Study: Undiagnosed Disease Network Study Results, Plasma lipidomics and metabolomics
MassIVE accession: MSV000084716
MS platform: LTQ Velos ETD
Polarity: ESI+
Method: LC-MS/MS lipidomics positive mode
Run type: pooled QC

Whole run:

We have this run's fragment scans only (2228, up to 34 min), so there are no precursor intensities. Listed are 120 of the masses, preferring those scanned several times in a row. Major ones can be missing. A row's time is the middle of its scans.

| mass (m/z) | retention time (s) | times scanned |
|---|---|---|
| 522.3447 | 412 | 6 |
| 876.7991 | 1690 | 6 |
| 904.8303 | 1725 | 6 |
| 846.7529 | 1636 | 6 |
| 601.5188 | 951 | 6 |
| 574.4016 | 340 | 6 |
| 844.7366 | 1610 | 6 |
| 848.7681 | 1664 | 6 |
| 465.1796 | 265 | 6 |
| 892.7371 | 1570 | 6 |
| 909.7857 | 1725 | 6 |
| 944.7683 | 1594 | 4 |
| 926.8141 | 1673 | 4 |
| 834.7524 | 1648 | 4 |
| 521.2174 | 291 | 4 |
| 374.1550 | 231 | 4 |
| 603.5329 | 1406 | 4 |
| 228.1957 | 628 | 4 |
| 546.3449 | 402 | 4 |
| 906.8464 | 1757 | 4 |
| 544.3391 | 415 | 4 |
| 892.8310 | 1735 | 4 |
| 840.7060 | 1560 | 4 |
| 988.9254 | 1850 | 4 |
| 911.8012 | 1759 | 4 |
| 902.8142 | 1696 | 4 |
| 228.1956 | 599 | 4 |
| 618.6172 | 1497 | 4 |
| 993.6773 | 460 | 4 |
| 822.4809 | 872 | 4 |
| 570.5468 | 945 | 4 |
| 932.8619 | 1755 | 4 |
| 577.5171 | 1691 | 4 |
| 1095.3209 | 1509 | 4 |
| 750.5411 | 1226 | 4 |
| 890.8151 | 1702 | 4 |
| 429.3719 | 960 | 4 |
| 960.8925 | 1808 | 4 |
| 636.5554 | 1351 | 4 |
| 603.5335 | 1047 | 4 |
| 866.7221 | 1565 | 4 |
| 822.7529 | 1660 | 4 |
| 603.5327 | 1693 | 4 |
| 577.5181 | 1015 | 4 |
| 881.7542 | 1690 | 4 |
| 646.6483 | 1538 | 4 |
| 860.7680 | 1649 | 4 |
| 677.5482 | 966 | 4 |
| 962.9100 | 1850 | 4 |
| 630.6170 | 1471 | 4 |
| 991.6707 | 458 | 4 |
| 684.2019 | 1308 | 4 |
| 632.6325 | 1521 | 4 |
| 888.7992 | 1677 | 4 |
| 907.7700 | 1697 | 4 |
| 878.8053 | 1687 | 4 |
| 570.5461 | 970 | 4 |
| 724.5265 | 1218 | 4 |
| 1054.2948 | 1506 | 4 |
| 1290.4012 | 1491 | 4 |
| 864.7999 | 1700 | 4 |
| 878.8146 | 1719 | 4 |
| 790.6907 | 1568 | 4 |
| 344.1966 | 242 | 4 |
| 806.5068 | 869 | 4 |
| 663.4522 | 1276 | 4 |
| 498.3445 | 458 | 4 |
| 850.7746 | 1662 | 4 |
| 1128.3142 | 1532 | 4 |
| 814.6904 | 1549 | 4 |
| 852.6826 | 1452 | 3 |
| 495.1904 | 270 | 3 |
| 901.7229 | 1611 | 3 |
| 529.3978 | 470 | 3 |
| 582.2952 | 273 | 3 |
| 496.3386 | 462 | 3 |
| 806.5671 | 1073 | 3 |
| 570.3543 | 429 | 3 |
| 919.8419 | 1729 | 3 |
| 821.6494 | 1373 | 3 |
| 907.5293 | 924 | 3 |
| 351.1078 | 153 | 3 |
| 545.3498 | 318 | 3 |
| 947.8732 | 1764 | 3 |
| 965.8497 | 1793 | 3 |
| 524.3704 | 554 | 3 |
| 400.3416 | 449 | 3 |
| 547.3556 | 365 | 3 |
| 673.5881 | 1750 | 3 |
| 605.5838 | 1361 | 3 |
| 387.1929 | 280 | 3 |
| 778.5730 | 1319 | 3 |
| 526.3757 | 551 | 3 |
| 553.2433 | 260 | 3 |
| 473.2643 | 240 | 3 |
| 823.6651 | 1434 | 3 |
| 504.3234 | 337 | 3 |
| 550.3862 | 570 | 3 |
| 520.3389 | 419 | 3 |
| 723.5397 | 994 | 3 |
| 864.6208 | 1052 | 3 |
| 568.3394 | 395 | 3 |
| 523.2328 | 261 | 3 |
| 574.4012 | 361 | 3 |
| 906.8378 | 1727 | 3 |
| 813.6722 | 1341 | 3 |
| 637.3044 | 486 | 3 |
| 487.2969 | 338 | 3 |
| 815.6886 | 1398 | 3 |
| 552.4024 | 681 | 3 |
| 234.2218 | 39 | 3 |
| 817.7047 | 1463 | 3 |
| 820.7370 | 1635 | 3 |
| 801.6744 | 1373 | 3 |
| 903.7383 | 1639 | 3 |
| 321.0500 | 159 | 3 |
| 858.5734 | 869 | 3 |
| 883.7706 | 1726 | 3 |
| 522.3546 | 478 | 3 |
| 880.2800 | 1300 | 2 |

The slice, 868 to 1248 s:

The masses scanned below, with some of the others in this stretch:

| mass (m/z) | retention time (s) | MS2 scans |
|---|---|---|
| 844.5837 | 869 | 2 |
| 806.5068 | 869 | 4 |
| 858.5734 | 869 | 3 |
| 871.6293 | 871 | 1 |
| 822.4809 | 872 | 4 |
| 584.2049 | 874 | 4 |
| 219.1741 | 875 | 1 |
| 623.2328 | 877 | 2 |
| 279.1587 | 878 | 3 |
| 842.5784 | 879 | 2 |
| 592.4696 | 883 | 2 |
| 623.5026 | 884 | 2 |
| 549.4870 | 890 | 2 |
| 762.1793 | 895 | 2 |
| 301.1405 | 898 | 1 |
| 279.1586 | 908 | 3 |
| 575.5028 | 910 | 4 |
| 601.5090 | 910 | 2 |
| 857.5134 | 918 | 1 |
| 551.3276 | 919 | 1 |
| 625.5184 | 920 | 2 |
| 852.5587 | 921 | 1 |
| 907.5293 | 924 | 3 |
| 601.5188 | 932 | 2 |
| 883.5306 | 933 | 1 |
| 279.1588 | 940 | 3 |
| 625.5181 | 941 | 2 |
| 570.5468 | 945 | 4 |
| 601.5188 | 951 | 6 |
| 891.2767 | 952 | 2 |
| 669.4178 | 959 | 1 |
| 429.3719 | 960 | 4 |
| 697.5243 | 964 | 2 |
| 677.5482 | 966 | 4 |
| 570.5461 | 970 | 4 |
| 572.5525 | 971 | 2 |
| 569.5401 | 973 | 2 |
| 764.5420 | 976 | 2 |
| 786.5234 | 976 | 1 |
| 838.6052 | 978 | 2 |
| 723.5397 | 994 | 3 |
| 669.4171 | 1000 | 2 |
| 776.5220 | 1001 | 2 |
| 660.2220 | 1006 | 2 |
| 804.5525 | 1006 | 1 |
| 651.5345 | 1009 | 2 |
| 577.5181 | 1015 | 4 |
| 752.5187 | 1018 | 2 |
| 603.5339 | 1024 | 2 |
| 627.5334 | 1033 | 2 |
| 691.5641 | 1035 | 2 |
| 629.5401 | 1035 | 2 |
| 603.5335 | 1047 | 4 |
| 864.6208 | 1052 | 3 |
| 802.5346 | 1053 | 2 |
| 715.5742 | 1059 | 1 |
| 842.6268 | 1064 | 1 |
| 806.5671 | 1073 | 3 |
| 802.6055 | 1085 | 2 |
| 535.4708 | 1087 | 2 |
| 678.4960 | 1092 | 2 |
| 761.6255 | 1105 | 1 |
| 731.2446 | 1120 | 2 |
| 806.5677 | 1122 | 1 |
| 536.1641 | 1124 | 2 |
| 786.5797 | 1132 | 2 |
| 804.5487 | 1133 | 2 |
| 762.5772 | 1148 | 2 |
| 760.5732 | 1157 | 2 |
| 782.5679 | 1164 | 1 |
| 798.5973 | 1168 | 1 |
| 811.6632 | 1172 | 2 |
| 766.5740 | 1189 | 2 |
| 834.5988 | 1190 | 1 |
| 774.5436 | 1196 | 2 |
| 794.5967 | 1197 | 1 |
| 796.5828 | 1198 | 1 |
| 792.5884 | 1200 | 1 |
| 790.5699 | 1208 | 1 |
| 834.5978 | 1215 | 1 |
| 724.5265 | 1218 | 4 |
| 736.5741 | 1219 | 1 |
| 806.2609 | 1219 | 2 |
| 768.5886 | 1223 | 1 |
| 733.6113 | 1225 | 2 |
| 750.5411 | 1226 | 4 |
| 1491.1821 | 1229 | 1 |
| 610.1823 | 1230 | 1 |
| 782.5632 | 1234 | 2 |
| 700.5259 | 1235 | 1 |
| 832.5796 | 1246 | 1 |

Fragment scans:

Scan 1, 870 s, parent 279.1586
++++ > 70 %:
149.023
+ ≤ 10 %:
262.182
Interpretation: C16H23O4+; most likely C16H22O4 as [M+H]+. No structure assigned. (p = 0.97).
Fragment ions: m/z 149.023 C8H5O3+ loss of C8H18O

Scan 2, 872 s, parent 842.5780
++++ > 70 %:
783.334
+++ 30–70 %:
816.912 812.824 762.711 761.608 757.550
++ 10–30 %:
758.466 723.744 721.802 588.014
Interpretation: Ion formula probably C50H76N5O6+. This ion alone may not settle the call.

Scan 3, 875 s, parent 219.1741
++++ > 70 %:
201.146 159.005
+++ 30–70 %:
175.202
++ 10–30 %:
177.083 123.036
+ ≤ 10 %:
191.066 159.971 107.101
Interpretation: Ion formula probably C15H23O+. A better scan would help confirm this. Much of the strong signal is not assigned to this ion.

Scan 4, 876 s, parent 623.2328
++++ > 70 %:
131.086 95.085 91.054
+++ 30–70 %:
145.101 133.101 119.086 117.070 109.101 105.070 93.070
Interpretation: Candidate ion formulas, none certain: C30H39O14+, score 0.81. The first would be C30H38O14 as [M+H]+. Under C30H39O14+: assigned product ions: 145.101 C11H13+, 133.101 C10H13+, 131.086 C10H11+, 119.086 C9H11+, 117.070 C9H9+, 109.101 C8H13+, 105.070 C8H9+, 95.085 C7H11+, 93.070 C7H9+, 91.054 C7H7+.

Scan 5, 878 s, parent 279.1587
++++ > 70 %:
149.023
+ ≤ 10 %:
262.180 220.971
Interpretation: C16H23O4+; most likely C16H22O4 as [M+H]+. No structure assigned. A better scan would help confirm this. (p = 0.80).
Possible structures for C16H22O4 [M+H]+ (probability): Dibutyl phthalate, CCCCOC(=O)c1ccccc1C(=O)OCCCC (0.29); Diisobutyl phthalate, CC(C)COC(=O)c1ccccc1C(=O)OCC(C)C (0.08); Octyl hydrogen phthalate, CCCCCCCCOC(=O)c1ccccc1C(=O)O (0.06); other (0.57)
Fragment ions: m/z 149.023 C8H5O3+ loss of C8H18O

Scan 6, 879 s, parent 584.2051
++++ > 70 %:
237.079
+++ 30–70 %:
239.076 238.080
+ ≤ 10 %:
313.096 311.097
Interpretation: Candidate ion formulas, none certain: C29H34N3O8S+, score 0.15.

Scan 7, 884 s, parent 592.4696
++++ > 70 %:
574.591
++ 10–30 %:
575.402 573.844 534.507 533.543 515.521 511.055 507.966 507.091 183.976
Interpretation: The ion is C32H67NO6P+. A better scan would help confirm this. Much of the strong signal is not assigned to this ion.

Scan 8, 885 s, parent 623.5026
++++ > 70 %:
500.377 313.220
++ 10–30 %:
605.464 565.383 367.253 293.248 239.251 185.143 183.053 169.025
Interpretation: The ion is C41H67O4+. A better scan would help confirm this. Much of the strong signal is not assigned to this ion.

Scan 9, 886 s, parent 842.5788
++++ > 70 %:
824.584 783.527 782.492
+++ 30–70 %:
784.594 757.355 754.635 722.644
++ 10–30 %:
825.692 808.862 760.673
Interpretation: Ion formula probably C50H76N5O6+. This ion alone may not settle the call.

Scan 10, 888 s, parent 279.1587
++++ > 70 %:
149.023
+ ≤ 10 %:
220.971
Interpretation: C16H23O4+; most likely C16H22O4 as [M+H]+. No structure assigned. A better scan would help confirm this. (p = 0.91).
Fragment ions: m/z 149.023 C8H5O3+ loss of C8H18O

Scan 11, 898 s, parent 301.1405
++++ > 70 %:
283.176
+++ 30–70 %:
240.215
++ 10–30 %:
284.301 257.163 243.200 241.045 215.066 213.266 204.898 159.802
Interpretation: Ion formula probably C16H22NaO4+. A better scan would help confirm this. Much of the strong signal is not assigned to this ion.

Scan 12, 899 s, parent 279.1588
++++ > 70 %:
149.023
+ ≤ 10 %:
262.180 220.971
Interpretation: C16H23O4+; most likely C16H22O4 as [M+H]+. No structure assigned. (p = 0.98). Class: Benzene and substituted derivatives.
Fragment ions: m/z 149.023 C8H5O3+ loss of C8H18O

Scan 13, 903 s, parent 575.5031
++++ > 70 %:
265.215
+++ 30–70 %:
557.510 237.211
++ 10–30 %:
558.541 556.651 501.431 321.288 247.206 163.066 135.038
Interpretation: Ion formula probably C37H67O4+.

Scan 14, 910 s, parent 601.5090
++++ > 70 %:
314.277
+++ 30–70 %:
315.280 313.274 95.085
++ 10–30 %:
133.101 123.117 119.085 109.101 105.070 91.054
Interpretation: Small ions: 133.101 C10H13+, 123.117 C9H15+, 119.085 C9H11+, 109.101 C8H13+, 105.070 C8H9+, 95.085 C7H11+, 91.054 C7H7+.

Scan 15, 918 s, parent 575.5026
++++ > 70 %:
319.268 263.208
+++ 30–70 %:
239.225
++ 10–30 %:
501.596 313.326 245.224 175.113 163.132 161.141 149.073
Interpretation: Ion formula probably C37H67O4+. Much of the strong signal is not assigned to this ion.

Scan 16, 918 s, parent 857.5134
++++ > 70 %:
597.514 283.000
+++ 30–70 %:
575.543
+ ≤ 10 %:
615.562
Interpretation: C43H79NaO13P+; most likely C43H79O13P as [M+Na]+. No structure assigned. A better scan would help confirm this. (p = 0.79)

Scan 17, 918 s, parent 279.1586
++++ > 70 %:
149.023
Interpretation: C16H23O4+; most likely C16H22O4 as [M+H]+. No structure assigned. (p = 0.89).
Possible structures for C16H22O4 [M+H]+ (probability): Dibutyl phthalate, CCCCOC(=O)c1ccccc1C(=O)OCCCC (0.29); Diisobutyl phthalate, CC(C)COC(=O)c1ccccc1C(=O)OCC(C)C (0.09); Octyl hydrogen phthalate, CCCCCCCCOC(=O)c1ccccc1C(=O)O (0.06); other (0.56)
Fragment ions: m/z 149.023 C8H5O3+ loss of C8H18O

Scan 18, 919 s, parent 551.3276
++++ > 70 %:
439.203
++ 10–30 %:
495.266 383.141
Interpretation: [M+H]+ of C34H47O4P; best candidate, uncertain: bis(2,4-ditert-butylphenyl) phenyl phosphate, CC(C)(C)c1ccc(OP(=O)(Oc2ccccc2)Oc2ccc(C(C)(C)C)cc2C(C)(C)C)c(C(C)(C)C)c1. (p = 0.55). Class: Organic phosphoric acids and derivatives.
Possible structures for C34H47O4P [M+H]+ (probability): bis(2,4-ditert-butylphenyl) phenyl phosphate, CC(C)(C)c1ccc(OP(=O)(Oc2ccccc2)Oc2ccc(C(C)(C)C)cc2C(C)(C)C)c(C(C)(C)C)c1 (0.55); other (0.45)
Fragment ions: m/z 383.141 C22H24O4P+ loss of C12H24; m/z 439.203 C26H32O4P+ loss of C8H16; m/z 495.266 C30H40O4P+ loss of C4H8

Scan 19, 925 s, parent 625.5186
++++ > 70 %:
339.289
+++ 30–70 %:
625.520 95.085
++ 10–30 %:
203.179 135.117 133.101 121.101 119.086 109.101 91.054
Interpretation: Ion formula probably C41H69O4+.
Fragment ions: m/z 91.054 C7H7+; m/z 95.085 C7H11+; m/z 109.101 C8H13+; m/z 119.086 C9H11+; m/z 121.101 C9H13+; m/z 133.101 C10H13+; m/z 135.117 C10H15+; m/z 203.179 C15H23+; m/z 339.289 C21H39O3+; m/z 625.520 C41H69O4+ precursor

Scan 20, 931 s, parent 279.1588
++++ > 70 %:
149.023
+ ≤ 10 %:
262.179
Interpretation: C16H23O4+; most likely C16H22O4 as [M+H]+. No structure assigned. (p = 0.77). Class: Benzene and substituted derivatives.
Possible structures for C16H22O4 [M+H]+ (probability): Dibutyl phthalate, CCCCOC(=O)c1ccccc1C(=O)OCCCC (0.27); Diisobutyl phthalate, CC(C)COC(=O)c1ccccc1C(=O)OCC(C)C (0.06); Octyl hydrogen phthalate, CCCCCCCCOC(=O)c1ccccc1C(=O)O (0.06); other (0.61)
Fragment ions: m/z 149.023 C8H5O3+ loss of C8H18O

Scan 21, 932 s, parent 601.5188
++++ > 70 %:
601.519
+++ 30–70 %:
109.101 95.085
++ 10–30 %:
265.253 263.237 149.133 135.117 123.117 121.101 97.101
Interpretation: C39H69O4+; most likely C39H70O5 as [M+H-H2O]+. No structure assigned. (p = 0.84).
Fragment ions: m/z 95.085 C7H11+; m/z 97.101 C7H13+; m/z 109.101 C8H13+; m/z 121.101 C9H13+; m/z 123.117 C9H15+; m/z 135.117 C10H15+; m/z 149.133 C11H17+; m/z 263.237 C18H31O+; m/z 265.253 C18H33O+; m/z 601.519 C39H69O4+ precursor

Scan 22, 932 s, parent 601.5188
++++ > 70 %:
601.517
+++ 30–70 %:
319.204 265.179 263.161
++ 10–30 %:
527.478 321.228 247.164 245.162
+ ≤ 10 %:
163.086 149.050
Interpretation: Ion formula probably C39H69O4+. A better scan would help confirm this.

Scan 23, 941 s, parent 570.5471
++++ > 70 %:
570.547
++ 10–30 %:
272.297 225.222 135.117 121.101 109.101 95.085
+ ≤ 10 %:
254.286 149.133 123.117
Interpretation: Small ions: 149.133 C11H17+, 135.117 C10H15+, 123.117 C9H15+, 121.101 C9H13+, 109.101 C8H13+, 95.085 C7H11+.

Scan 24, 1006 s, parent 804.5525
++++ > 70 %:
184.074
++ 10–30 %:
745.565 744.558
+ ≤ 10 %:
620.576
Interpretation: Level 3: PC 38:7 | C46H78NO8P | [M+H]+. Only the total of carbons and double bonds is known.
Fragment ions: m/z 184.074 C5H15NO4P+

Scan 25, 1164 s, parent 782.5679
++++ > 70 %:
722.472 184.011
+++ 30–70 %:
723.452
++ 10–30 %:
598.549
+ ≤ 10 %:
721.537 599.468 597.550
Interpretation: Ion formula probably C44H81NO8P+. Much of the strong signal is not assigned to this ion.

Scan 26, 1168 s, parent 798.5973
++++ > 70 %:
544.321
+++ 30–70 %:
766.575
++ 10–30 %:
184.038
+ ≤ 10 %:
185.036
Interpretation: Ion formula probably C45H85NO8P+. A better scan would help confirm this.

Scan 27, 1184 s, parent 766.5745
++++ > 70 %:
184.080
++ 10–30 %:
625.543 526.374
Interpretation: Ion formula probably C44H81NO7P+. A better scan would help confirm this.

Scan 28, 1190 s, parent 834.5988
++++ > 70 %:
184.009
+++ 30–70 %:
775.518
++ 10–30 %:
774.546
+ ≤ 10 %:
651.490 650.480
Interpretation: The ion is C48H85NO8P+. A better scan would help confirm this.

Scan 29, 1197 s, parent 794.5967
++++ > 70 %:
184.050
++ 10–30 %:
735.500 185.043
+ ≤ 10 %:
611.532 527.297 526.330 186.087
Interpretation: Tentatively the lipid PC 38:4 (C46H84NO8P, [M+H-H2O]+). What was isolated is the M+2 isotope of that ion. (p = 0.58)

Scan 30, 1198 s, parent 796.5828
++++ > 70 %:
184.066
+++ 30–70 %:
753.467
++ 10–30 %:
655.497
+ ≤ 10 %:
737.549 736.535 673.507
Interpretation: Ion formula probably C45H83NO8P+. A better scan would help confirm this.

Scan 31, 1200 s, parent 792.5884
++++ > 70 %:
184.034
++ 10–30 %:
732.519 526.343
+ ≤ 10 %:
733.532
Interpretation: Ion formula probably C46H83NO7P+. A better scan would help confirm this. Much of the strong signal is not assigned to this ion.

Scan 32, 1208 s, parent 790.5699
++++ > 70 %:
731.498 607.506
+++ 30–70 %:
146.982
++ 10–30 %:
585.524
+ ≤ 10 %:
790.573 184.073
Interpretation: C44H82NNaO7P+; most likely C44H82NO7P as [M+Na]+. No structure assigned. (p = 0.75).
Fragment ions: m/z 146.982 C2H5NaO4P+; m/z 731.498 C41H73NaO7P+ loss of C3H9N; m/z 790.573 C44H82NNaO7P+ precursor

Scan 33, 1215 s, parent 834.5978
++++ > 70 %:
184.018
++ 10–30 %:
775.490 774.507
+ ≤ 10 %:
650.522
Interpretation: Ion formula probably C48H85NO8P+. A better scan would help confirm this. Much of the strong signal is not assigned to this ion.

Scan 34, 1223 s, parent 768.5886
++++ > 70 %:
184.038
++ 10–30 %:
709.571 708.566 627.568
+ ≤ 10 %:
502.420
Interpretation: Ion formula probably C44H83NO7P+. A better scan would help confirm this.

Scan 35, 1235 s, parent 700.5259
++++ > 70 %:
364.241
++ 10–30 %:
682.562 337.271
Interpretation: The ion is C39H75NO7P+. A better scan would help confirm this.

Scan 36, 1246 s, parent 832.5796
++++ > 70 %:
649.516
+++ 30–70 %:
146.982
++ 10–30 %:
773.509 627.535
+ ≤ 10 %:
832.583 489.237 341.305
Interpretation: Tentatively the lipid PC 38:4 (C46H84NO8P, [M+Na]+). (p = 0.50).
Fragment ions: m/z 146.982 C2H5NaO4P+; m/z 341.305 C21H41O3+; m/z 489.237 C25H39NaO6P+; m/z 627.535 C41H71O4+; m/z 773.509 C43H75NaO8P+ loss of C3H9N; m/z 832.583 C46H84NNaO8P+ precursor

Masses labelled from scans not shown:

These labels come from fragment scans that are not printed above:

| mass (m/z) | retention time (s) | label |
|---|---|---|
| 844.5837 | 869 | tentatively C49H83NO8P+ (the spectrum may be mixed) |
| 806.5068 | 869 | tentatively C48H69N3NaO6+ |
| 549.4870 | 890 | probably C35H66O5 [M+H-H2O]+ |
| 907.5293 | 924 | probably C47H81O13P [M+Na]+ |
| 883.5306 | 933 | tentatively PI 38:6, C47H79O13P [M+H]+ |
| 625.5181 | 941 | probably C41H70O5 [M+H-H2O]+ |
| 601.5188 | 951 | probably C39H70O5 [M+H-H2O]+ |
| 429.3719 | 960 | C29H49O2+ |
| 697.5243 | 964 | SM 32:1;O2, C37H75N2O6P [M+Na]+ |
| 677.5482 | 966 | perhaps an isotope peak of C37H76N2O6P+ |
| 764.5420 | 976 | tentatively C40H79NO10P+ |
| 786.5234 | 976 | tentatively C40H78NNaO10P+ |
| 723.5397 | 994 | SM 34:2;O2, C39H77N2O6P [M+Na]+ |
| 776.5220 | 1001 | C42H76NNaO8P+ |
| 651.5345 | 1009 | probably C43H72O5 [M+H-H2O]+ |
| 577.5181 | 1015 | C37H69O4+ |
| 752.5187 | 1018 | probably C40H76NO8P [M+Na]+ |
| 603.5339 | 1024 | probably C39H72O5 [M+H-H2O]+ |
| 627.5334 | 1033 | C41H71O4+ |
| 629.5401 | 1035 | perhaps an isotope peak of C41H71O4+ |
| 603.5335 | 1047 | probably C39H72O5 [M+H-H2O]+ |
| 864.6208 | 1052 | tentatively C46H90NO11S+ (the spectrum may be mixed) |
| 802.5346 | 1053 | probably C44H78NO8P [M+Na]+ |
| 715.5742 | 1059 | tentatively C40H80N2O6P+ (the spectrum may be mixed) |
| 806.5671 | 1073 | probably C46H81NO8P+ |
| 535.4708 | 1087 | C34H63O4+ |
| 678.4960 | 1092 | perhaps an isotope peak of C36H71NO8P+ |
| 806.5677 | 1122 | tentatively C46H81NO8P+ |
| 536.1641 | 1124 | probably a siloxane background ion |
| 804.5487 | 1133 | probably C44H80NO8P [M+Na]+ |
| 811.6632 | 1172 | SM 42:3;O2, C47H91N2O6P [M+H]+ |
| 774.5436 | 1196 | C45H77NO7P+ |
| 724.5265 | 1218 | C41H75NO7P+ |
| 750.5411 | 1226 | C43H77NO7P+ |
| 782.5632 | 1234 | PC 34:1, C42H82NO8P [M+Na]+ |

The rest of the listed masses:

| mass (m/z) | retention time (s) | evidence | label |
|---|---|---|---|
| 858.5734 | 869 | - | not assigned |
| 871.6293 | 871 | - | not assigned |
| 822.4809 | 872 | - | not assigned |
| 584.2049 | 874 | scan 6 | not assigned |
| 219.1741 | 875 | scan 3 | tentatively C15H23O+ (the spectrum may be mixed) |
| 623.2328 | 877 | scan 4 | not assigned |
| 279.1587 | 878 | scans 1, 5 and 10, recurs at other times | probably C16H22O4 [M+H]+ (perhaps background, or a peak's tail) |
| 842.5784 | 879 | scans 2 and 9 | tentatively C50H76N5O6+ |
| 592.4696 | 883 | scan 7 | probably C32H67NO6P+ (the spectrum may be mixed) |
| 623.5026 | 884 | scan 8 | probably C41H67O4+ (the spectrum may be mixed) |
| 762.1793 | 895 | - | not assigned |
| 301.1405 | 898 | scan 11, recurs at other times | tentatively C16H22NaO4+ (the spectrum may be mixed) (perhaps background, or a peak's tail) |
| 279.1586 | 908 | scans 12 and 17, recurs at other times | probably C16H22O4 [M+H]+ (perhaps background, or a peak's tail) |
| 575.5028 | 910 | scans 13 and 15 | tentatively C37H67O4+ |
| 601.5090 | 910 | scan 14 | not assigned |
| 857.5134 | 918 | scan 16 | probably C43H79O13P [M+Na]+ |
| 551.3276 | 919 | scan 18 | tentatively bis(2,4-ditert-butylphenyl) phenyl phosphate, C34H47O4P [M+H]+, usually a lab contaminant |
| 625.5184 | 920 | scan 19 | tentatively C41H69O4+ |
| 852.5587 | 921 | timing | probably [M+NH4]+ of the molecule that gives 857.5134 (C43H79O13P) |
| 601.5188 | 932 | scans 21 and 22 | probably C39H70O5 [M+H-H2O]+ |
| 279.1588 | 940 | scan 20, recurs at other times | probably C16H22O4 [M+H]+ (perhaps background, or a peak's tail) |
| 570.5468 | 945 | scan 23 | not assigned |
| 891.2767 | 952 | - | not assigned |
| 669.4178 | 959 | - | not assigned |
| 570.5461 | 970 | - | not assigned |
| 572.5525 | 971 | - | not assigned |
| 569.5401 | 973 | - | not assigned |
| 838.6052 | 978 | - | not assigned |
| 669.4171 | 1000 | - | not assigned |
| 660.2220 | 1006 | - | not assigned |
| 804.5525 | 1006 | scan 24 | PC 38:7, C46H78NO8P [M+H]+ |
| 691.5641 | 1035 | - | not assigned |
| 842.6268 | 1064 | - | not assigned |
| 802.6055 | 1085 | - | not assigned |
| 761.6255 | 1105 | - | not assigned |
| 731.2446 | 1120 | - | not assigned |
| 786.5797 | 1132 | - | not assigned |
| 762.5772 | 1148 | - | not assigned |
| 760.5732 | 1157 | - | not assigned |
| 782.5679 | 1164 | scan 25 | tentatively C44H81NO8P+ (the spectrum may be mixed) |
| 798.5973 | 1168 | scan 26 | tentatively C45H85NO8P+ |
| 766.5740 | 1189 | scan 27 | tentatively C44H81NO7P+ |
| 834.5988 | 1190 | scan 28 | probably C48H85NO8P+ |
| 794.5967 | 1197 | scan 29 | perhaps an isotope peak of C46H83NO7P+ |
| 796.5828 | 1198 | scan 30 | tentatively C45H83NO8P+ |
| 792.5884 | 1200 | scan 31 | tentatively C46H83NO7P+ (the spectrum may be mixed) |
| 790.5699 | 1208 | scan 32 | probably C44H82NO7P [M+Na]+ |
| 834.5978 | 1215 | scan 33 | tentatively C48H85NO8P+ (the spectrum may be mixed) |
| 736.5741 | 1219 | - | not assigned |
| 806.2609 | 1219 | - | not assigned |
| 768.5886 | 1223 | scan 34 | tentatively C44H83NO7P+ |
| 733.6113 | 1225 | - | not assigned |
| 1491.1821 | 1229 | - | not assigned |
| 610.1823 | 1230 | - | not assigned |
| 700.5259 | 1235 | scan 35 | probably C39H75NO7P+ |
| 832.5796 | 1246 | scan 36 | tentatively PC 38:4, C46H84NO8P [M+Na]+ |

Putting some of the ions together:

- At 918 s, 2 masses probably come from one molecule, C43H79O13P: 857.5134 [M+Na]+ and 852.5587 [M+NH4]+.